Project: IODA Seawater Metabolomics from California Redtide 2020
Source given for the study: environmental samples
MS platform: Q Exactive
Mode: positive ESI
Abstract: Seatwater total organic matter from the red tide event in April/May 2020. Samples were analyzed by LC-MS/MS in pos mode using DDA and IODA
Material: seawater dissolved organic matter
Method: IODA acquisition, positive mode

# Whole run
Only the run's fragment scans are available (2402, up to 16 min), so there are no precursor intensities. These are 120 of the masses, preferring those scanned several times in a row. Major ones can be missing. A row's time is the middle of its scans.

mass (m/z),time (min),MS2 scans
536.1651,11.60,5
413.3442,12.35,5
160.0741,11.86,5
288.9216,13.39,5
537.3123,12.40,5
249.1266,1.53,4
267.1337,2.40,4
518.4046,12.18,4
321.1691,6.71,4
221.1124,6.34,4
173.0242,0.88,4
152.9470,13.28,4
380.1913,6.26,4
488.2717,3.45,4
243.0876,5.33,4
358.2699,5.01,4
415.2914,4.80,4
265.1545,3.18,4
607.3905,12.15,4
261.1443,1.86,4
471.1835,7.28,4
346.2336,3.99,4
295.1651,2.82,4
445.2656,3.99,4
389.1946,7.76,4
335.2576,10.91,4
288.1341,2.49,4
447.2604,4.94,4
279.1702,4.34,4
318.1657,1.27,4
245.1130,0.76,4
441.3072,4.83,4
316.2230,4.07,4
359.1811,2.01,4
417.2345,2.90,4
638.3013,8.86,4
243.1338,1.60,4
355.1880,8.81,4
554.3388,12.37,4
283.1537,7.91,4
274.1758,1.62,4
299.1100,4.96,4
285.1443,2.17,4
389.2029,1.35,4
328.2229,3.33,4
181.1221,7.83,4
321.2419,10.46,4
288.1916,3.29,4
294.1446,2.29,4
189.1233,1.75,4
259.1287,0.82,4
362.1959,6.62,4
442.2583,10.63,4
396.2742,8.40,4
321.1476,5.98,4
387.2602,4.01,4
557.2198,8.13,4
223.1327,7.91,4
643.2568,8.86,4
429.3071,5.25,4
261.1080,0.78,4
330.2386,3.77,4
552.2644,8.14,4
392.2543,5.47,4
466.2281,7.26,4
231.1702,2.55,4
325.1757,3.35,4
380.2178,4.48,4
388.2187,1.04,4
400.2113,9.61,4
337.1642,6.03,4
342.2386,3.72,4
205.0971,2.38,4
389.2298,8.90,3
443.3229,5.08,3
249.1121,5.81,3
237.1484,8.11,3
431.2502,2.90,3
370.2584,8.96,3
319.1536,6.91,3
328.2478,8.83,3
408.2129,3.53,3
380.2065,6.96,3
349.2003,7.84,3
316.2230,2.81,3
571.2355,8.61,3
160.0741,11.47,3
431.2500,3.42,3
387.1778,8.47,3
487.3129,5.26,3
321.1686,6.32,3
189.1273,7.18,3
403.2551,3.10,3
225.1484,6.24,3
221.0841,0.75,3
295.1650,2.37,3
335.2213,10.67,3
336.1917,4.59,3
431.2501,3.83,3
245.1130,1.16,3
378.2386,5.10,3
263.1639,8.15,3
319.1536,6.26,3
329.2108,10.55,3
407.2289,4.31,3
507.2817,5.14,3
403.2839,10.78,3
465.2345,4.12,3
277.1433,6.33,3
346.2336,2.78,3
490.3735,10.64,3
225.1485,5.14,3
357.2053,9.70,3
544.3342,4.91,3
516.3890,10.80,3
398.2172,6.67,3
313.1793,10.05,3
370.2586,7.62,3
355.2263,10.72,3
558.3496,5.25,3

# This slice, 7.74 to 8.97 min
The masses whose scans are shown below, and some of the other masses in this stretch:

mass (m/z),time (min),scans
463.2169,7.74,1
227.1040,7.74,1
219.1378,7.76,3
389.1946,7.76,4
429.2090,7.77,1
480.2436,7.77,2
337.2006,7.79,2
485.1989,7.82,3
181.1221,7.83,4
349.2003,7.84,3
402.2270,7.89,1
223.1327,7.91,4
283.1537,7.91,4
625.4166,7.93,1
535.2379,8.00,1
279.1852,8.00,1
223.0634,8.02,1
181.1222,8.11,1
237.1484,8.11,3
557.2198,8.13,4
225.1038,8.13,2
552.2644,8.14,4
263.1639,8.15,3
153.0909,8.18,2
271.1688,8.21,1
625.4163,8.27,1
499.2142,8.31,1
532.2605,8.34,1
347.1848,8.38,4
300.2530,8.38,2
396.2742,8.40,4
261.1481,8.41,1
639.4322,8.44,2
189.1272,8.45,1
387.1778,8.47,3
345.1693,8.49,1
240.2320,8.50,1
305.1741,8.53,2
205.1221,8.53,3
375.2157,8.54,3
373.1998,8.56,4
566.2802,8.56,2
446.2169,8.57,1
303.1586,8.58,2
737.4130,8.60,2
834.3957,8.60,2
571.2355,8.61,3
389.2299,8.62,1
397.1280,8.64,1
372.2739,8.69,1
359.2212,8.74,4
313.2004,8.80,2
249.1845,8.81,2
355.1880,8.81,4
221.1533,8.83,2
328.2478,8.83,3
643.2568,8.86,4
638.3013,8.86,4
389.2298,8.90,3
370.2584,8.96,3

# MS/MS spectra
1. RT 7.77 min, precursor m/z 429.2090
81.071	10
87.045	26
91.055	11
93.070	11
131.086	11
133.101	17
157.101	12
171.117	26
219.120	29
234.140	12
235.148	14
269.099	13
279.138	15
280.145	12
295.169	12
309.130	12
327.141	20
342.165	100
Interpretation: Best ion formula, uncertain: C25H33O4S+.
Peak formulas, by exact mass: 81.071: C6H9+; 87.045: C4H7O2+; 91.055: C7H7+; 93.070: C7H9+; 157.101: C12H13+; 171.117: C13H15+; 219.120: C14H19S+; 234.140: C18H18+•; 235.148: C18H19+ (C7H14O4S lost); 269.099: C17H17OS+ (C8H16O3 lost); 279.138: C19H19O2+ (C6H14O2S lost); 280.145: C19H20O2+•; 295.169: C20H23O2+ (C5H10O2S lost); 309.130: C20H21OS+ (C5H12O3 lost); 327.141: C20H23O2S+ (C5H10O2 lost); 342.165: C21H26O2S+•

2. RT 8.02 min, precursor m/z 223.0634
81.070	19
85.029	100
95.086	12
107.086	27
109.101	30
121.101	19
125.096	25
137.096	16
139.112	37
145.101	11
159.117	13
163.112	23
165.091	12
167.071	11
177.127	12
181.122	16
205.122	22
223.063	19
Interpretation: Fragments with one fitting formula: 125.096 C8H13O+, 107.086 C8H11+, 95.086 C7H11+, 85.029 C4H5O2+, 81.070 C6H9+. Formula: undetermined. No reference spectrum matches.

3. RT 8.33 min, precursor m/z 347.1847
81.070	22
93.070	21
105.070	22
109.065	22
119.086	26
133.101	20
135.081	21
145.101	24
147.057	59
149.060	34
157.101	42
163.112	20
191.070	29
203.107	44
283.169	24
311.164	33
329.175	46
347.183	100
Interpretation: Precursor loses H2O to 329.175, 2 H2O to 311.164, CH2O2 + H2O to 283.169. Fragments with one fitting formula: 163.112 C11H15O+, 157.101 C12H13+, 135.081 C9H11O+, 119.086 C9H11+, 109.065 C7H9O+, 105.070 C8H9+, 93.070 C7H9+, 81.070 C6H9+. Formula: undetermined. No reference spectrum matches.

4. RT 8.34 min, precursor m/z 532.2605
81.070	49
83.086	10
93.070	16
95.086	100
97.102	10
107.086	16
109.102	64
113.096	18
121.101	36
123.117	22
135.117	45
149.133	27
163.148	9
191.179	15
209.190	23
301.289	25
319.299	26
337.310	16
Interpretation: Fragments with one fitting formula: 163.148 C12H19+, 149.133 C11H17+, 135.117 C10H15+, 123.117 C9H15+, 113.096 C7H13O+, 109.102 C8H13+, 107.086 C8H11+, 97.102 C7H13+, 95.086 C7H11+, 93.070 C7H9+, 83.086 C6H11+, 81.070 C6H9+. Formula: undetermined. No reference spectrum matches.

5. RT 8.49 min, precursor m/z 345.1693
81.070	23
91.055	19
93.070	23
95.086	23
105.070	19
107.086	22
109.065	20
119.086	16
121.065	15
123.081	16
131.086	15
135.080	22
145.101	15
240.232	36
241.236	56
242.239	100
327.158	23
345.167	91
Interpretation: Precursor loses H2O to 327.158. Fragments with one fitting formula: 135.080 C9H11O+, 123.081 C8H11O+, 121.065 C8H9O+, 119.086 C9H11+, 109.065 C7H9O+, 107.086 C8H11+, 105.070 C8H9+, 95.086 C7H11+, 93.070 C7H9+, 91.055 C7H7+, 81.070 C6H9+. Commonly read as 91.055 (benzyl or tropylium), though other structures fit. Formula: undetermined. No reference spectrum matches.

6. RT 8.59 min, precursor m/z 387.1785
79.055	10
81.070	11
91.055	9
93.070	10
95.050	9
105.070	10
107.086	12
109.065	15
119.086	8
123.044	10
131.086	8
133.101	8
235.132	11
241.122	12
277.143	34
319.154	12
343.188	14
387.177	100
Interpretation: Likely formula C20H28O6 ([M+Na]+, ion C20H28NaO6+).
Peak formulas, by exact mass: 79.055: C6H7+; 81.070: C6H9+; 91.055: C7H7+; 93.070: C7H9+; 95.050: C6H7O+; 105.070: C8H9+; 107.086: C8H11+; 109.065: C7H9O+; 119.086: C9H11+; 123.044: C7H7O2+; 241.122: C16H17O2+; 277.143: C16H21O4+ (C4H7NaO2 lost); 319.154: C18H23O5+ (C2H5NaO lost); 343.188: C19H28NaO4+ (CO2 lost); 387.177: C20H28NaO6+ precursor

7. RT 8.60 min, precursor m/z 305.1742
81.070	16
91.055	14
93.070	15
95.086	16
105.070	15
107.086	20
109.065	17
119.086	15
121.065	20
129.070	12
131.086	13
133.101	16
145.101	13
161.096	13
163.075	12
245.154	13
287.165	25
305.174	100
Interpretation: Ion formula C18H25O4+; adduct and structure open.
Peak formulas, by exact mass: 81.070: C6H9+; 91.055: C7H7+; 93.070: C7H9+; 95.086: C7H11+; 105.070: C8H9+; 107.086: C8H11+ (C10H14O4 lost); 109.065: C7H9O+ (C11H16O3 lost); 119.086: C9H11+ (C9H14O4 lost); 121.065: C8H9O+ (C10H16O3 lost); 129.070: C10H9+ (C8H16O4 lost); 161.096: C11H13O+ (C7H12O3 lost); 163.075: C10H11O2+ (C8H14O2 lost); 245.154: C16H21O2+ (C2H4O2 lost); 287.165: C18H23O3+ (H2O lost); 305.174: C18H25O4+ precursor

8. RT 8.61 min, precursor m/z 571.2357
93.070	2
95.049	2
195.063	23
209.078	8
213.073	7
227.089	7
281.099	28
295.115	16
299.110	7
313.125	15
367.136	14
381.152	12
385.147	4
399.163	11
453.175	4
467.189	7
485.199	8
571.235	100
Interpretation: Likely formula C25H40O13 ([M+Na]+, ion C25H40NaO13+). Class: Carboxylic acids and derivatives.
Peak formulas, by exact mass: 93.070: C7H9+; 95.049: C6H7O+; 195.063: C8H12NaO4+; 209.078: C9H14NaO4+; 213.073: C8H14NaO5+; 227.089: C9H16NaO5+; 281.099: C12H18NaO6+; 295.115: C13H20NaO6+; 299.110: C12H20NaO7+; 313.125: C13H22NaO7+; 367.136: C16H24NaO8+; 381.152: C17H26NaO8+ (C8H14O5 lost); 385.147: C16H26NaO9+ (C9H14O4 lost); 399.163: C17H28NaO9+ (C8H12O4 lost); 467.189: C21H32NaO10+ (C4H8O3 lost); 485.199: C21H34NaO11+ (C4H6O2 lost); 571.235: C25H40NaO13+ precursor
Ranked candidates for C25H40O13 [M+Na]+: 0.08 COC(=O)CC(C)OC(=O)CC(C)OC(=O)CC(C)OC(=O)CC(C)OC(=O)CC(C)OC(=O)CC(C)O (in silico); 0.05 CCC(O)C(=O)OC(CC)C(=O)OC(CC)C(=O)OC(CC)C(=O)OC(CC)C(=O)OC(CC)C(=O)OC; 0.87 something else

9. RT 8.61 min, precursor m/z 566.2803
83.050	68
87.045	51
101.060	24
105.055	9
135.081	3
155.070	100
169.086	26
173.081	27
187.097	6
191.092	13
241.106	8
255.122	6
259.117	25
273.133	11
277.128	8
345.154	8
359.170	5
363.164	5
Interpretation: Elutes with scan 8, and the two masses fit one molecule, C25H40O13, as [M+Na]+ there and [M+NH4]+ here. The ion is then C25H44NO13+.
Peak formulas, by exact mass: 83.050: C5H7O+; 87.045: C4H7O2+; 101.060: C5H9O2+; 105.055: C4H9O3+; 155.070: C8H11O3+; 169.086: C9H13O3+; 173.081: C8H13O4+; 187.097: C9H15O4+; 191.092: C8H15O5+; 241.106: C12H17O5+; 255.122: C13H19O5+; 259.117: C12H19O6+; 273.133: C13H21O6+; 277.128: C12H21O7+; 345.154: C16H25O8+; 359.170: C17H27O8+; 363.164: C16H27O9+

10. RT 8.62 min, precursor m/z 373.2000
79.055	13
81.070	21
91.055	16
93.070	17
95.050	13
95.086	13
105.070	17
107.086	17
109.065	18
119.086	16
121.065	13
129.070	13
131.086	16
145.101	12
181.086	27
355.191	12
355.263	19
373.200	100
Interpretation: Ion formula C22H29O5+; adduct and structure open.
Peak formulas, by exact mass: 79.055: C6H7+; 81.070: C6H9+; 91.055: C7H7+; 93.070: C7H9+; 95.050: C6H7O+; 95.086: C7H11+; 105.070: C8H9+; 107.086: C8H11+; 109.065: C7H9O+; 119.086: C9H11+; 121.065: C8H9O+; 129.070: C10H9+; 181.086: C10H13O3+ (C12H16O2 lost); 355.191: C22H27O4+ (H2O lost); 373.200: C22H29O5+ precursor

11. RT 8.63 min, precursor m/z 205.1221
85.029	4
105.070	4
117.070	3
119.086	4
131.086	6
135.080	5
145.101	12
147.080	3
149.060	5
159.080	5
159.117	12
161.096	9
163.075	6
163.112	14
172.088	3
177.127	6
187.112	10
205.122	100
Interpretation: Ion formula C13H17O2+; adduct and structure open.
Peak formulas, by exact mass: 85.029: C4H5O2+ (C9H12 lost); 105.070: C8H9+ (C5H8O2 lost); 117.070: C9H9+ (C4H8O2 lost); 119.086: C9H11+ (C4H6O2 lost); 135.080: C9H11O+ (C4H6O lost); 147.080: C10H11O+ (C3H6O lost); 149.060: C9H9O2+ (C4H8 lost); 159.080: C11H11O+ (C2H6O lost); 159.117: C12H15+ (CH2O2 lost); 161.096: C11H13O+ (C2H4O lost); 163.075: C10H11O2+ (C3H6 lost); 163.112: C11H15O+ (C2H2O lost); 172.088: C12H12O+•; 177.127: C12H17O+ (CO lost); 187.112: C13H15O+ (H2O lost); 205.122: C13H17O2+ precursor

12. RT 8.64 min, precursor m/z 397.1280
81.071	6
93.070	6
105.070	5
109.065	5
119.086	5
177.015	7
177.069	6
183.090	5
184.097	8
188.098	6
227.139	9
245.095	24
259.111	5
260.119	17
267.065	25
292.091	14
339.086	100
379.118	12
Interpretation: Precursor loses H2O to 379.118. Fragments with one fitting formula: 93.070 C7H9+, 81.071 C6H9+. Formula: undetermined. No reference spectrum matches.

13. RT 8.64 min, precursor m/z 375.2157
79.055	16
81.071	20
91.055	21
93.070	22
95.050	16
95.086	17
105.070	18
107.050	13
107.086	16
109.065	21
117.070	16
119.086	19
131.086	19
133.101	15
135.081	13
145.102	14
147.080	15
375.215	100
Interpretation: Ion formula C22H31O5+; adduct and structure open.
Peak formulas, by exact mass: 79.055: C6H7+; 81.071: C6H9+; 91.055: C7H7+; 93.070: C7H9+; 95.050: C6H7O+; 95.086: C7H11+; 105.070: C8H9+; 107.050: C7H7O+; 107.086: C8H11+; 109.065: C7H9O+; 117.070: C9H9+; 119.086: C9H11+; 135.081: C9H11O+; 147.080: C10H11O+; 375.215: C22H31O5+ precursor

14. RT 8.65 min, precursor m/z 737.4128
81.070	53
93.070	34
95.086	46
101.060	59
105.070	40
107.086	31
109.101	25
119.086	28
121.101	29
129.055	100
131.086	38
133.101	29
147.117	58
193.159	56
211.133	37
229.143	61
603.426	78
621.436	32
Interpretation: Fragments with one fitting formula: 147.117 C11H15+, 129.055 C6H9O3+, 119.086 C9H11+, 109.101 C8H13+, 107.086 C8H11+, 105.070 C8H9+, 101.060 C5H9O2+, 95.086 C7H11+, 93.070 C7H9+, 81.070 C6H9+. Tentative formulas, best first: C39H61O13+, score 0.13. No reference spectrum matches.

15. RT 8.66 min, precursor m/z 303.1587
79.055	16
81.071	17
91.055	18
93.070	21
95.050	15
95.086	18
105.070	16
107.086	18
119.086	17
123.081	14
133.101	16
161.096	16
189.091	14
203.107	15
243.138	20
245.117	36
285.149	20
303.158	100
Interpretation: Ion formula C18H23O4+; adduct and structure open.
Peak formulas, by exact mass: 79.055: C6H7+; 81.071: C6H9+; 91.055: C7H7+; 93.070: C7H9+; 95.050: C6H7O+; 95.086: C7H11+; 105.070: C8H9+ (C10H14O4 lost); 107.086: C8H11+ (C10H12O4 lost); 119.086: C9H11+ (C9H12O4 lost); 123.081: C8H11O+ (C10H12O3 lost); 161.096: C11H13O+ (C7H10O3 lost); 189.091: C12H13O2+ (C6H10O2 lost); 203.107: C13H15O2+ (C5H8O2 lost); 243.138: C16H19O2+ (C2H4O2 lost); 245.117: C15H17O3+ (C3H6O lost); 285.149: C18H21O3+ (H2O lost); 303.158: C18H23O4+ precursor

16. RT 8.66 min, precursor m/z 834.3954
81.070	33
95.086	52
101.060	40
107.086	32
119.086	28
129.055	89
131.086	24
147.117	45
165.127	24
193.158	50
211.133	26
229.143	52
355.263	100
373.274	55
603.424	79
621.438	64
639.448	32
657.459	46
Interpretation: Fragments with one fitting formula: 165.127 C11H17O+, 147.117 C11H15+, 129.055 C6H9O3+, 119.086 C9H11+, 107.086 C8H11+, 101.060 C5H9O2+, 95.086 C7H11+, 81.070 C6H9+. Formula: undetermined. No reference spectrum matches.

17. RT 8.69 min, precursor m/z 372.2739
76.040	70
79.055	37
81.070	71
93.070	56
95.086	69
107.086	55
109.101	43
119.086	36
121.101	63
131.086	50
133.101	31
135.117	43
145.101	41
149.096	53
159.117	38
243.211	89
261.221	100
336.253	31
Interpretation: Tentatively the lipid FA 18:1;O2 amide of glycine (C20H37NO5, [M+H]+).
Peak formulas, by exact mass: 76.040: C2H6NO2+; 79.055: C6H7+; 81.070: C6H9+; 93.070: C7H9+; 95.086: C7H11+; 107.086: C8H11+; 109.101: C8H13+; 119.086: C9H11+; 135.117: C10H15+; 149.096: C10H13O+; 159.117: C12H15+; 243.211: C18H27+; 261.221: C18H29O+; 336.253: C20H34NO3+ (2 H2O lost)

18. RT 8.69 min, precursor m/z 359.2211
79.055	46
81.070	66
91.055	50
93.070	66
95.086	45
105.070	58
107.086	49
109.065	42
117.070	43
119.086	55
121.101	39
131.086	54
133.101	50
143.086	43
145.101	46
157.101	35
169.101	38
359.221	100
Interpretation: Likely formula C22H30O4 ([M+H]+, ion C22H31O4+).
Peak formulas, by exact mass: 79.055: C6H7+; 81.070: C6H9+; 91.055: C7H7+; 93.070: C7H9+; 95.086: C7H11+; 105.070: C8H9+; 107.086: C8H11+; 109.065: C7H9O+; 117.070: C9H9+; 119.086: C9H11+; 143.086: C11H11+; 157.101: C12H13+; 169.101: C13H13+ (C9H18O4 lost); 359.221: C22H31O4+ precursor
Ranked candidates for C22H30O4 [M+H]+: 0.24 Canrenoic acid, CC12CCC(=O)C=C1C=CC1C2CCC2(C)C1CCC2(O)CCC(=O)O; 0.04 13-epi-13-J4-NeuroP, CCC1C(=O)C=CC1C=CC(O)CC=CCC=CCC=CCCC(=O)O; 0.72 something else

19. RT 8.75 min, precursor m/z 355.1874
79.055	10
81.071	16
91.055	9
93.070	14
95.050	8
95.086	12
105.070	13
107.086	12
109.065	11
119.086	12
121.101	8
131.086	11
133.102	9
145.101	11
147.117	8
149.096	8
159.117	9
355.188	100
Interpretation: Likely formula C20H28O4 ([M+Na]+, ion C20H28NaO4+). A better scan would help confirm this.
Peak formulas, by exact mass: 79.055: C6H7+; 81.071: C6H9+; 91.055: C7H7+; 93.070: C7H9+; 95.050: C6H7O+; 95.086: C7H11+; 105.070: C8H9+; 107.086: C8H11+; 109.065: C7H9O+; 119.086: C9H11+; 147.117: C11H15+; 149.096: C10H13O+; 159.117: C12H15+ (C8H13NaO4 lost); 355.188: C20H28NaO4+ precursor

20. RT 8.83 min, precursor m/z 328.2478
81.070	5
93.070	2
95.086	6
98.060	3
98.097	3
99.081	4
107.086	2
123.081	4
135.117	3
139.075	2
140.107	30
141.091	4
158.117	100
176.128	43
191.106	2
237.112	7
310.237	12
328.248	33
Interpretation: C18H33NO4, [M+H]+: C1CCCCCC(=O)NC(CC(C)C)C(O)CC(=O)OC(C)C1 or an isomer (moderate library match).
Peak formulas, by exact mass: 107.086: C8H11+; 123.081: C8H11O+; 135.117: C10H15+ (C8H19NO4 lost); 140.107: C8H14NO+ (C10H20O3 lost); 158.117: C8H16NO2+ (C10H18O2 lost); 176.128: C8H18NO3+ (C10H16O lost); 310.237: C18H32NO3+ (H2O lost); 328.248: C18H34NO4+ precursor

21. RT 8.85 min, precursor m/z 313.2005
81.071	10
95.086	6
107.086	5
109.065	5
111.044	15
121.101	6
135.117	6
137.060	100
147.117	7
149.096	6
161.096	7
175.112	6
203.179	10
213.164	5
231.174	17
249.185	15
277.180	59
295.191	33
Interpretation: Ion formula C17H29O5+; adduct and structure open.
Peak formulas, by exact mass: 81.071: C6H9+; 95.086: C7H11+; 107.086: C8H11+; 109.065: C7H9O+; 111.044: C6H7O2+; 135.117: C10H15+ (C7H14O5 lost); 137.060: C8H9O2+ (C9H20O3 lost); 147.117: C11H15+ (C6H14O5 lost); 149.096: C10H13O+ (C7H16O4 lost); 161.096: C11H13O+; 203.179: C15H23+ (C2H6O5 lost); 213.164: C16H21+; 231.174: C16H23O+; 249.185: C16H25O2+ (CH2O2 + H2O lost); 277.180: C17H25O3+ (2 H2O lost); 295.191: C17H27O4+ (H2O lost)

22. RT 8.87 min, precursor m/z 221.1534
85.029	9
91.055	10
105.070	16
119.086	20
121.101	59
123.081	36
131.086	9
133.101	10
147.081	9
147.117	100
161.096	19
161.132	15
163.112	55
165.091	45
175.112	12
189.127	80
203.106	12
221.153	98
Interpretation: Ion formula C14H21O2+; adduct and structure open.
Peak formulas, by exact mass: 85.029: C4H5O2+ (C10H16 lost); 91.055: C7H7+ (C7H14O2 lost); 105.070: C8H9+ (C6H12O2 lost); 119.086: C9H11+ (C5H10O2 lost); 123.081: C8H11O+ (C6H10O lost); 147.081: C10H11O+ (C4H10O lost); 147.117: C11H15+ (C3H6O2 lost); 161.096: C11H13O+ (C3H8O lost); 161.132: C12H17+ (C2H4O2 lost); 163.112: C11H15O+ (C3H6O lost); 165.091: C10H13O2+ (C4H8 lost); 175.112: C12H15O+ (C2H6O lost); 189.127: C13H17O+ (CH4O lost); 221.153: C14H21O2+ precursor

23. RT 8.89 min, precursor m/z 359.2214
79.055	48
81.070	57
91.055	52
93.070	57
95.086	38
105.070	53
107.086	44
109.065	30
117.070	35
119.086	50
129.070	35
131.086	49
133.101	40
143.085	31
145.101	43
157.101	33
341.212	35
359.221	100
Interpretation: Ion formula C22H31O4+; adduct and structure open.
Peak formulas, by exact mass: 79.055: C6H7+; 81.070: C6H9+; 91.055: C7H7+; 93.070: C7H9+; 95.086: C7H11+; 105.070: C8H9+; 107.086: C8H11+; 109.065: C7H9O+; 117.070: C9H9+; 119.086: C9H11+; 129.070: C10H9+; 143.085: C11H11+; 157.101: C12H13+; 341.212: C22H29O3+ (H2O lost); 359.221: C22H31O4+ precursor

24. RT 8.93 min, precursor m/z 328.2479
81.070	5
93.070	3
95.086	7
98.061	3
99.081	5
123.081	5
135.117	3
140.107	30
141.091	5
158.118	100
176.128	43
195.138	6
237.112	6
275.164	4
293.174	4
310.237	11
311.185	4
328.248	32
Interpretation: [M+H]+ of C18H33NO4; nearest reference CC(C)CC1NC(=O)CCCCCCCC(C)OC(=O)CC1O, or a close isomer.
Peak formulas, by exact mass: 123.081: C8H11O+; 135.117: C10H15+ (C8H19NO4 lost); 140.107: C8H14NO+ (C10H20O3 lost); 158.118: C8H16NO2+ (C10H18O2 lost); 176.128: C8H18NO3+ (C10H16O lost); 310.237: C18H32NO3+ (H2O lost); 328.248: C18H34NO4+ precursor

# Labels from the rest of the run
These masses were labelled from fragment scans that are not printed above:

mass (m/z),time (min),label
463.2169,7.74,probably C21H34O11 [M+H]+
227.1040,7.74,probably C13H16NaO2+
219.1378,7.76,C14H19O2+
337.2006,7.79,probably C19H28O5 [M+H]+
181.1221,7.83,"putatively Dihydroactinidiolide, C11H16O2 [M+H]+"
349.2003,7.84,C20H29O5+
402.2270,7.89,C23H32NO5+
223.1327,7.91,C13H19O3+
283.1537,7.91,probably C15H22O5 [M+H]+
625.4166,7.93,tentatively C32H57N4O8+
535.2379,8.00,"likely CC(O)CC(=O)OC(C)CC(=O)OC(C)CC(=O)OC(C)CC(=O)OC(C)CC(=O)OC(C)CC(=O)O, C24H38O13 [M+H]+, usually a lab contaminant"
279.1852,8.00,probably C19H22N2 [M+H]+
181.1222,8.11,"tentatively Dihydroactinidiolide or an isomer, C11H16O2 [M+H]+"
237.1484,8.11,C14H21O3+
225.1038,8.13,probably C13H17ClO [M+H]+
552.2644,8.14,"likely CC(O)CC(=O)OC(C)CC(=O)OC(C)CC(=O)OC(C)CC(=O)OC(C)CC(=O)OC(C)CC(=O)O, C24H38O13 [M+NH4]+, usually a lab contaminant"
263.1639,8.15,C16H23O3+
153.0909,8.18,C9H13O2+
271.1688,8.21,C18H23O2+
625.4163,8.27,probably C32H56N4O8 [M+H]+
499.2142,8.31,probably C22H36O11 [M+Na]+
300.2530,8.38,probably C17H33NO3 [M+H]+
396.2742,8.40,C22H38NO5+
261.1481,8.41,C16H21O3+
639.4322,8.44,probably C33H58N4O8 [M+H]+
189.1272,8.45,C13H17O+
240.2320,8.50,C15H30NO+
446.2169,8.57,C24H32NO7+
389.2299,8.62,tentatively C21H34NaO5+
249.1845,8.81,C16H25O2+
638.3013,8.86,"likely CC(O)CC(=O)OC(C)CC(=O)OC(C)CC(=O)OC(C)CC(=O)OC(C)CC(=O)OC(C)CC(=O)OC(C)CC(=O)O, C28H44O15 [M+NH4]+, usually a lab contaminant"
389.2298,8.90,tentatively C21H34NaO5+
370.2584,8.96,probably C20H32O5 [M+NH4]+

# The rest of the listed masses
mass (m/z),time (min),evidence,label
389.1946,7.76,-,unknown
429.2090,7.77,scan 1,tentatively C25H33O4S+
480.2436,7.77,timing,probably [M+NH4]+ of the molecule that gives 463.2169 (C21H34O11)
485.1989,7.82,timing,probably [M+Na]+ of the molecule that gives 463.2169 (C21H34O11)
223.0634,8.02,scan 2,unknown
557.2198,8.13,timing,"probably [M+Na]+ of the molecule that gives 552.2644 (C24H38O13), usually a lab contaminant"
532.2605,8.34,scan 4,unknown
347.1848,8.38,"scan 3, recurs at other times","unknown (perhaps background, or a peak's tail)"
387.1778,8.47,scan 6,probably C20H28O6 [M+Na]+
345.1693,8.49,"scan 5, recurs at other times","unknown (perhaps background, or a peak's tail)"
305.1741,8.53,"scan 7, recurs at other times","C18H25O4+ (perhaps background, or a peak's tail)"
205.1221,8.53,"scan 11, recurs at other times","C13H17O2+ (perhaps background, or a peak's tail)"
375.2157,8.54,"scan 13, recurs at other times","C22H31O5+ (perhaps background, or a peak's tail)"
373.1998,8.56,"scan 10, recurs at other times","C22H29O5+ (perhaps background, or a peak's tail)"
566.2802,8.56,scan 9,probably C25H40O13 [M+NH4]+
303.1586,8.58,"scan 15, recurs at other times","C18H23O4+ (perhaps background, or a peak's tail)"
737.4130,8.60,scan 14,unknown
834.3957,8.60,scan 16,unknown
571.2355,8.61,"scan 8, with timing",probably [M+Na]+ of the molecule that gives 566.2802 (C25H40O13)
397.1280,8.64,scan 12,unknown
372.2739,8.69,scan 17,"tentatively FA 18:1;O2 amide of glycine, C20H37NO5 [M+H]+"
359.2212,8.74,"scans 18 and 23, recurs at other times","probably C22H30O4 [M+H]+ (perhaps background, or a peak's tail)"
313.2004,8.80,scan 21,C17H29O5+
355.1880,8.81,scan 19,probably C20H28O4 [M+Na]+
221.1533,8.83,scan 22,C14H21O2+
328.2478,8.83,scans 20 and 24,"tentatively CC(C)CC1NC(=O)CCCCCCCC(C)OC(=O)CC1O or an isomer, C18H33NO4 [M+H]+"
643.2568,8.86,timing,"probably [M+Na]+ of the molecule that gives 638.3013 (C28H44O15), usually a lab contaminant"

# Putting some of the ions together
- At 7.74 min, 3 masses probably come from one molecule, C21H34O11: 463.2169 [M+H]+, 485.1989 [M+Na]+ and 480.2436 [M+NH4]+.
- At 8.14 min, 2 masses probably come from one molecule, likely CC(O)CC(=O)OC(C)CC(=O)OC(C)CC(=O)OC(C)CC(=O)OC(C)CC(=O)OC(C)CC(=O)O (C24H38O13), usually a lab contaminant: 552.2644 [M+NH4]+ and 557.2198 [M+Na]+.
- At 8.56 min, 2 masses probably come from one molecule, C25H40O13: 566.2802 [M+NH4]+ and 571.2355 [M+Na]+.
- At 8.86 min, 2 masses probably come from one molecule, likely CC(O)CC(=O)OC(C)CC(=O)OC(C)CC(=O)OC(C)CC(=O)OC(C)CC(=O)OC(C)CC(=O)OC(C)CC(=O)O (C28H44O15), usually a lab contaminant: 638.3013 [M+NH4]+ and 643.2568 [M+Na]+.